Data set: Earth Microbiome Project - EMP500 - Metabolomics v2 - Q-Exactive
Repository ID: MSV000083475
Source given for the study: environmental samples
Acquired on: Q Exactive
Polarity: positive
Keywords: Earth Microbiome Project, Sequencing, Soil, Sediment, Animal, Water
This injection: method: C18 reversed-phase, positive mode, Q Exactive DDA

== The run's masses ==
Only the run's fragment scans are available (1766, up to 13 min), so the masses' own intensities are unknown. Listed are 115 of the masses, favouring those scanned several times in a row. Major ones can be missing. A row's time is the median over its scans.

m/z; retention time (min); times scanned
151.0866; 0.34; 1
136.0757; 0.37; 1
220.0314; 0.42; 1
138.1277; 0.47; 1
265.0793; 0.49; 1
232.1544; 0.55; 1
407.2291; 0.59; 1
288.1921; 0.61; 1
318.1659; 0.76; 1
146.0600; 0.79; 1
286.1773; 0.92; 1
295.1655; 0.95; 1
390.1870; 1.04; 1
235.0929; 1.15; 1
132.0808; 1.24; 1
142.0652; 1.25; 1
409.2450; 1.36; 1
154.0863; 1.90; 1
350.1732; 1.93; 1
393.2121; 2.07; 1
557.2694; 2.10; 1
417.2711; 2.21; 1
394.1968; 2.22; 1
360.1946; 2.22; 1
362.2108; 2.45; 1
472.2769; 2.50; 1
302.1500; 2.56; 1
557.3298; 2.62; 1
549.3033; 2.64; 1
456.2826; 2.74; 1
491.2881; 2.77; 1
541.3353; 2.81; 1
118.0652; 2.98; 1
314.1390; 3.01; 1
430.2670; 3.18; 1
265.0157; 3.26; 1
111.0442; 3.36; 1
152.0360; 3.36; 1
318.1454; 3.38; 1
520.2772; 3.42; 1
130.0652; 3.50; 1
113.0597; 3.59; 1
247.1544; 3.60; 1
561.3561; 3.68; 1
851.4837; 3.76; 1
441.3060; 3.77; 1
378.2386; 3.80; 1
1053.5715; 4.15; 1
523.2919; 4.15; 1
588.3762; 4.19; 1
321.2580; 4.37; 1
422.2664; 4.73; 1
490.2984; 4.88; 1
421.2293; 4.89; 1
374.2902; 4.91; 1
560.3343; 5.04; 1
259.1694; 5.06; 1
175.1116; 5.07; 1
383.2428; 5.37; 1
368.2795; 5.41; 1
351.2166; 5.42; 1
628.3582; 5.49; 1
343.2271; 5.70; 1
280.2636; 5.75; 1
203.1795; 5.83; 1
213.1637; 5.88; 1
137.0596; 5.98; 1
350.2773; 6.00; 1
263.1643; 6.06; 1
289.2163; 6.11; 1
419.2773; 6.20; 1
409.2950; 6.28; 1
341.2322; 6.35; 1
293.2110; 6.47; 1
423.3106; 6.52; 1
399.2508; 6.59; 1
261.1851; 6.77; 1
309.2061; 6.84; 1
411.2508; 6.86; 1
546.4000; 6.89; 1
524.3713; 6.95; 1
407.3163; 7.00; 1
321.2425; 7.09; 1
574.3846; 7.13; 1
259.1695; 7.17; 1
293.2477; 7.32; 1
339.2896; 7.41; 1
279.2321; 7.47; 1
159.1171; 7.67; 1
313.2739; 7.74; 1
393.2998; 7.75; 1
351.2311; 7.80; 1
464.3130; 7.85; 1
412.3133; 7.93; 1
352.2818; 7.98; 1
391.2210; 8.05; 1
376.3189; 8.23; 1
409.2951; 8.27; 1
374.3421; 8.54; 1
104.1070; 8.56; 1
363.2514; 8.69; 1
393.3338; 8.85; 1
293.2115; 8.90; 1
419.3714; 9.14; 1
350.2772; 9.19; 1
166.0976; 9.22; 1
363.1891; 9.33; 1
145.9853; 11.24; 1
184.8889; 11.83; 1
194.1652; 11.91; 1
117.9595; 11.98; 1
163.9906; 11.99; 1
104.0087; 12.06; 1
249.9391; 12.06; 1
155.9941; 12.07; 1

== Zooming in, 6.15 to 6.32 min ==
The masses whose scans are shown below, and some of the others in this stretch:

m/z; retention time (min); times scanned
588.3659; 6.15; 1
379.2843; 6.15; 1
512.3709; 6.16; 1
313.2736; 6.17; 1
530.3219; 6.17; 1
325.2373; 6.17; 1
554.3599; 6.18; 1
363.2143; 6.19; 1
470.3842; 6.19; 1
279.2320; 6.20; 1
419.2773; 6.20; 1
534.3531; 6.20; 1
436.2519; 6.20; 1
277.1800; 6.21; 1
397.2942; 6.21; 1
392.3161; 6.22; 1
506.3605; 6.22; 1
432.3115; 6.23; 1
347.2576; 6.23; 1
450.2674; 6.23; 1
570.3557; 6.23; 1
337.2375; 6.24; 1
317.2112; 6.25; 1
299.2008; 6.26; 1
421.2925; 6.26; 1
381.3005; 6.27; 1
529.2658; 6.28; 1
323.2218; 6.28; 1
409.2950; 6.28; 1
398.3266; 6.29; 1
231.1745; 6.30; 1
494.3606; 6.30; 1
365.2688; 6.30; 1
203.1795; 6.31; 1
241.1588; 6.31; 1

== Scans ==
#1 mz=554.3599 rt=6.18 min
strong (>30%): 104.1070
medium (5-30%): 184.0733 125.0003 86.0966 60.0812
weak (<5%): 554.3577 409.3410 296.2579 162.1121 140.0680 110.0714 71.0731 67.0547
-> Ion formula probably C30H53NO6P+.

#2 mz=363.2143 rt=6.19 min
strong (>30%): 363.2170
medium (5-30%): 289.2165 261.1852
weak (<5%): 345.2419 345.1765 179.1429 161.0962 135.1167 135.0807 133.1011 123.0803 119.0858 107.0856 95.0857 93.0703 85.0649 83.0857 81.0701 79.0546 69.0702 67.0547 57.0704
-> Small ions: 135.0807 C9H11O+, 95.0857 C7H11+, 81.0701 C6H9+, 69.0702 C5H9+, 57.0704 C4H9+. Tentative formulas, best first: C19H32NaO5+ 0.10.

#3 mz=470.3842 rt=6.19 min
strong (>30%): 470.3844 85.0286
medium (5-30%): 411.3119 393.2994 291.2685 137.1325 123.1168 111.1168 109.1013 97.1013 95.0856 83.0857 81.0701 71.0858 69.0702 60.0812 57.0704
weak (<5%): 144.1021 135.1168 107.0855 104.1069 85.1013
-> Peaks explained: 393.2994 C24H41O4+, 109.1013 C8H13+, 95.0856 C7H11+, 85.0286 C4H5O2+, 83.0857 C6H11+, 81.0701 C6H9+. Level 3: CAR 20:1;O | C27H51NO5 | [M+H]+.

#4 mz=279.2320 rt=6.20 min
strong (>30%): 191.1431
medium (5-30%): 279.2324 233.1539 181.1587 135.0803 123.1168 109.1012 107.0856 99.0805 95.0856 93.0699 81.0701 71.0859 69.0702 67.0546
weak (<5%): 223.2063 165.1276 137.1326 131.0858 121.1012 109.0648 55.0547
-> Ion formula C18H31O2+; adduct and structure open.

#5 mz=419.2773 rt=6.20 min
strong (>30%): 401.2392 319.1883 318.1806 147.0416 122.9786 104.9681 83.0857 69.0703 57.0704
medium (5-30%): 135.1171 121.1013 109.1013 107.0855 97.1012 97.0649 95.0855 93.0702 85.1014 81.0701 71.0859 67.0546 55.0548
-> Ion C23H40NaO5+, likely [M+Na]+ of C23H40O5; structure open. This ion alone may not settle the call.

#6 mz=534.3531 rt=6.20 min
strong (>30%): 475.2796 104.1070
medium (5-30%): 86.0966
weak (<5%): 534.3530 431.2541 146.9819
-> Ion C25H54NNaO7P+, likely [M+Na]+ of C25H54NO7P; structure open.

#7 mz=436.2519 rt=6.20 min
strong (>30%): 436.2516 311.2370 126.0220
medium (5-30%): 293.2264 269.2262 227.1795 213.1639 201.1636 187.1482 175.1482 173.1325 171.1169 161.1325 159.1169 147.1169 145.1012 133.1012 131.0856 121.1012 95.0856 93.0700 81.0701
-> Fragments: 311.2370 C22H31O+, 293.2264 C22H29+, 131.0856 C10H11+, 126.0220 C2H8NO3S+. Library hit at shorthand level: FA 22:6 amide of taurine | C24H37NO4S | [M+H]+.

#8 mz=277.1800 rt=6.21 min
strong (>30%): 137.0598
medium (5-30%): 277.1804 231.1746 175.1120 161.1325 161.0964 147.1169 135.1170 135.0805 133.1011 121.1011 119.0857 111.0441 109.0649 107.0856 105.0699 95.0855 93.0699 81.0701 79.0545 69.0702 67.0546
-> Fragments: 147.1169 C11H15+, 137.0598 C8H9O2+, 133.1011 C10H13+, 111.0441 C6H7O2+, 93.0699 C7H9+, 81.0701 C6H9+. Ion formula C17H25O3+; adduct and structure open.

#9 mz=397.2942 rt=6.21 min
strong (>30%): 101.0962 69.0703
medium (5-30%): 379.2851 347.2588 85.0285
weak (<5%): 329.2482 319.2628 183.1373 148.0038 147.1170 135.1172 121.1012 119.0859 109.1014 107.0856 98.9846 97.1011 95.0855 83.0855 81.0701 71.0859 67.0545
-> Elutes with scan 5, and the two masses fit one molecule, C23H40O5, as [M+Na]+ there and [M+H]+ here. So this ion is probably C23H41O5+.

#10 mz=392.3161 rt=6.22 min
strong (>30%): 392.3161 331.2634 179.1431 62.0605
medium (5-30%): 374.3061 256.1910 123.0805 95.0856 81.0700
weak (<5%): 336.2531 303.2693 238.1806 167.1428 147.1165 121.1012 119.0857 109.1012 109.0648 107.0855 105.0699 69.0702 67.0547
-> Fragment formulas: 179.1431 C12H19O+, 62.0605 C2H8NO+. Level 3: related to NAE 18:3, with +C4H6O (+70.0419 Da). 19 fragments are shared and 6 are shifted. Ion C24H42NO3+, neutral C24H41NO3. Treat the relationship as a lead only.

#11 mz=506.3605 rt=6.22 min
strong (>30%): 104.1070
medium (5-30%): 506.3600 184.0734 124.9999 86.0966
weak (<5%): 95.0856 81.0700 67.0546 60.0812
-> Assigned product ions: 184.0734 C5H15NO4P+, 124.9999 C2H6O4P+, 104.1070 C5H14NO+, 86.0966 C5H12N+, 60.0812 C3H10N+. Probably LPC O-18:2, C26H52NO6P, as [M+H]+.

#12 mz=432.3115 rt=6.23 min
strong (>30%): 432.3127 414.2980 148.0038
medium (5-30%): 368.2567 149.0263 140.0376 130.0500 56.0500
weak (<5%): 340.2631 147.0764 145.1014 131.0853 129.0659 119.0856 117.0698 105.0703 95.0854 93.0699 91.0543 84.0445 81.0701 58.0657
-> Ion formula probably C26H42NO4+. This scan alone may not settle the call.

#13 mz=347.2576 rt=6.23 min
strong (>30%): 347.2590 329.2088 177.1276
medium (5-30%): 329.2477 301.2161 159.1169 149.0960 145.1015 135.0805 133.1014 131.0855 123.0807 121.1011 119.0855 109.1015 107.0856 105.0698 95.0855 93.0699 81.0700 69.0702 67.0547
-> Mass differences fit H2O to 329.2477, C2H6O to 301.2161. Ion formula C22H35O3+; adduct and structure open. May be an in-source fragment.

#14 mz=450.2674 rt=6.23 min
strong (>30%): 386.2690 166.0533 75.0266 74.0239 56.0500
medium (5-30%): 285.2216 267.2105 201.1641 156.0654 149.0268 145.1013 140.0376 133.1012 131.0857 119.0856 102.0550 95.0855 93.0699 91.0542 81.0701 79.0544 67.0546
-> Ion C25H40NO4S+, likely [M+H]+ of C25H39NO4S; structure open.

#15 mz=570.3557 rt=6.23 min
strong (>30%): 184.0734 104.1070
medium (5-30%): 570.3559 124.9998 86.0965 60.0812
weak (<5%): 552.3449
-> lysophosphatidylcholine; LPC 22:5; C30H52NO7P; [M+H]+. The chain is known only by its carbons and double bonds.

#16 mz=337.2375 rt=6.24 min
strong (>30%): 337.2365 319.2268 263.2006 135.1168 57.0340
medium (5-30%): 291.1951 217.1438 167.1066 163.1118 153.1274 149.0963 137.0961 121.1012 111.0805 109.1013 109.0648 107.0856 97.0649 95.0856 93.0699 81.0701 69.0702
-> Ion formula C20H33O4+; adduct and structure open.

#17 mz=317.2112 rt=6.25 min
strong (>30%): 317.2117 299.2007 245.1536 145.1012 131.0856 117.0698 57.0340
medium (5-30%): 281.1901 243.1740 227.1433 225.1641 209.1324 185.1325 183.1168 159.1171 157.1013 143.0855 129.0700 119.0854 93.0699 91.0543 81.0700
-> Ion formula C20H29O3+; adduct and structure open.

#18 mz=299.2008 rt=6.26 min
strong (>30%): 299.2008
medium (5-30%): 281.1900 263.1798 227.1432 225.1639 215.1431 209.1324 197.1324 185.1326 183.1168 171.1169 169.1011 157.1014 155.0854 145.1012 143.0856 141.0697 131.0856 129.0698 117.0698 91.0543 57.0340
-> Ion formula C20H27O2+; adduct and structure open.

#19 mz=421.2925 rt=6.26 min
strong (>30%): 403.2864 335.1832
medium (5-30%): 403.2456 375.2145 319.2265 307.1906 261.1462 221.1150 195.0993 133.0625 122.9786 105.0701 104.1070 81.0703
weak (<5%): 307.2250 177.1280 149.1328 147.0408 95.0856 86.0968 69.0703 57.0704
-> Ion formula probably C23H42NaO5+. This scan alone may not settle the call.

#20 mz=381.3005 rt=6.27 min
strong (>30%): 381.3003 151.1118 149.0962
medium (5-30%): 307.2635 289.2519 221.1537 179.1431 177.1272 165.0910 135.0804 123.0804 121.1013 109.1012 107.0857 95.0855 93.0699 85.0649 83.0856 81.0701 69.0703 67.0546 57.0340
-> Fragments: 307.2635 C20H35O2+, 179.1431 C12H19O+, 151.1118 C10H15O+, 149.0962 C10H13O+. Ion formula probably C23H41O4+.

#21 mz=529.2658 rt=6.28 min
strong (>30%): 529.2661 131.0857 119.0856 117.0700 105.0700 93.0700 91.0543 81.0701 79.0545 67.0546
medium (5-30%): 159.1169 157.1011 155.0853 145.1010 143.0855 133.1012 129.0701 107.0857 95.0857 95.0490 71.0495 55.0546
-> Small ions: 105.0700 C8H9+, 93.0700 C7H9+, 91.0543 C7H7+, 79.0545 C6H7+, 67.0546 C5H7+. Tentative formulas, best first: C26H41O11+ 0.19; C27H37N4O7+ 0.10.

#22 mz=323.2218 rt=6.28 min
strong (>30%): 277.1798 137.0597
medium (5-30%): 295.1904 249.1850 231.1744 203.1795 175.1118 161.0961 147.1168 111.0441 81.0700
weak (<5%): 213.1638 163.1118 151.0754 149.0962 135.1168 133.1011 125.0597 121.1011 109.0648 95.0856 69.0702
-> Fragments: 277.1798 C17H25O3+, 231.1744 C16H23O+, 137.0597 C8H9O2+, 111.0441 C6H7O2+. Ion C19H31O4+, likely [M+H]+ of C19H30O4; structure open.

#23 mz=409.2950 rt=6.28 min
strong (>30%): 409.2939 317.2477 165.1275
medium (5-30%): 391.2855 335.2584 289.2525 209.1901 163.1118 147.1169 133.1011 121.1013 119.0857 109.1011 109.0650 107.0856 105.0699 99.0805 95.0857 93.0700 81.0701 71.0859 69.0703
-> Ion C24H41O5+, likely [M+H]+ of C24H40O5; structure open.

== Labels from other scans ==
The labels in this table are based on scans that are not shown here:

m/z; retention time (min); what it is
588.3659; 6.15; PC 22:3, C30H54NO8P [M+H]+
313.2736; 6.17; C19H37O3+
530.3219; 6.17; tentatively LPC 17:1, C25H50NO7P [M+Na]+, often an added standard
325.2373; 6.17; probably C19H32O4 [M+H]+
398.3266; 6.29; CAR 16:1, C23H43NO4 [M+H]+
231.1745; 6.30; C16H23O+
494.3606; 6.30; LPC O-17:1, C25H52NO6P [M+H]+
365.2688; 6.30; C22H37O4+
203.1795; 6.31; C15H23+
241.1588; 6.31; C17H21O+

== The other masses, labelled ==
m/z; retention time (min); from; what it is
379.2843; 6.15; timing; probably [M+H-H2O]+ of the molecule that gives 397.2942 (C23H40O5)
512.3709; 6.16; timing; probably [M+H]+ of the molecule that gives 534.3531 (C25H54NO7P)
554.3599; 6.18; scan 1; tentatively C30H53NO6P+
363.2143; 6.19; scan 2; not assigned
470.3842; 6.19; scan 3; CAR 20:1;O, C27H51NO5 [M+H]+
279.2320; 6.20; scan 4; C18H31O2+
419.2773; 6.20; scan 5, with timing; probably [M+Na]+ of the molecule that gives 397.2942 (C23H40O5)
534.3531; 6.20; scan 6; probably C25H54NO7P [M+Na]+
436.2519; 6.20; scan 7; putatively FA 22:6 amide of taurine, C24H37NO4S [M+H]+
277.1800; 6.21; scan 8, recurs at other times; C17H25O3+ (perhaps background, or a peak's tail)
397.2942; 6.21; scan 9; probably C23H40O5 [M+H]+
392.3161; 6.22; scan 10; C24H42NO3+
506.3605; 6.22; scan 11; likely LPC O-18:2, C26H52NO6P [M+H]+
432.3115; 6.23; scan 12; tentatively C26H42NO4+
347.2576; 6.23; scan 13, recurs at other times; C22H35O3+ (perhaps background, or a peak's tail)
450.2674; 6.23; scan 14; probably C25H39NO4S [M+H]+
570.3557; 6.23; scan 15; LPC 22:5, C30H52NO7P [M+H]+
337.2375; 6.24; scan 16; C20H33O4+
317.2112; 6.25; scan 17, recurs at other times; C20H29O3+ (perhaps background, or a peak's tail)
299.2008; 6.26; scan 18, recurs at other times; C20H27O2+ (perhaps background, or a peak's tail)
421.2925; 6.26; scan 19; tentatively C23H42NaO5+
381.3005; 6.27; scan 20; tentatively C23H41O4+
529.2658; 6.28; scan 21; not assigned
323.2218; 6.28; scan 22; probably C19H30O4 [M+H]+
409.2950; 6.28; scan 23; probably C24H40O5 [M+H]+

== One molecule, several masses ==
- At 6.20 min, 2 masses probably come from one molecule, C25H54NO7P: 534.3531 [M+Na]+ and 512.3709 [M+H]+.
- At 6.21 min, 3 masses probably come from one molecule, C23H40O5: 397.2942 [M+H]+, 419.2773 [M+Na]+ and 379.2843 [M+H-H2O]+.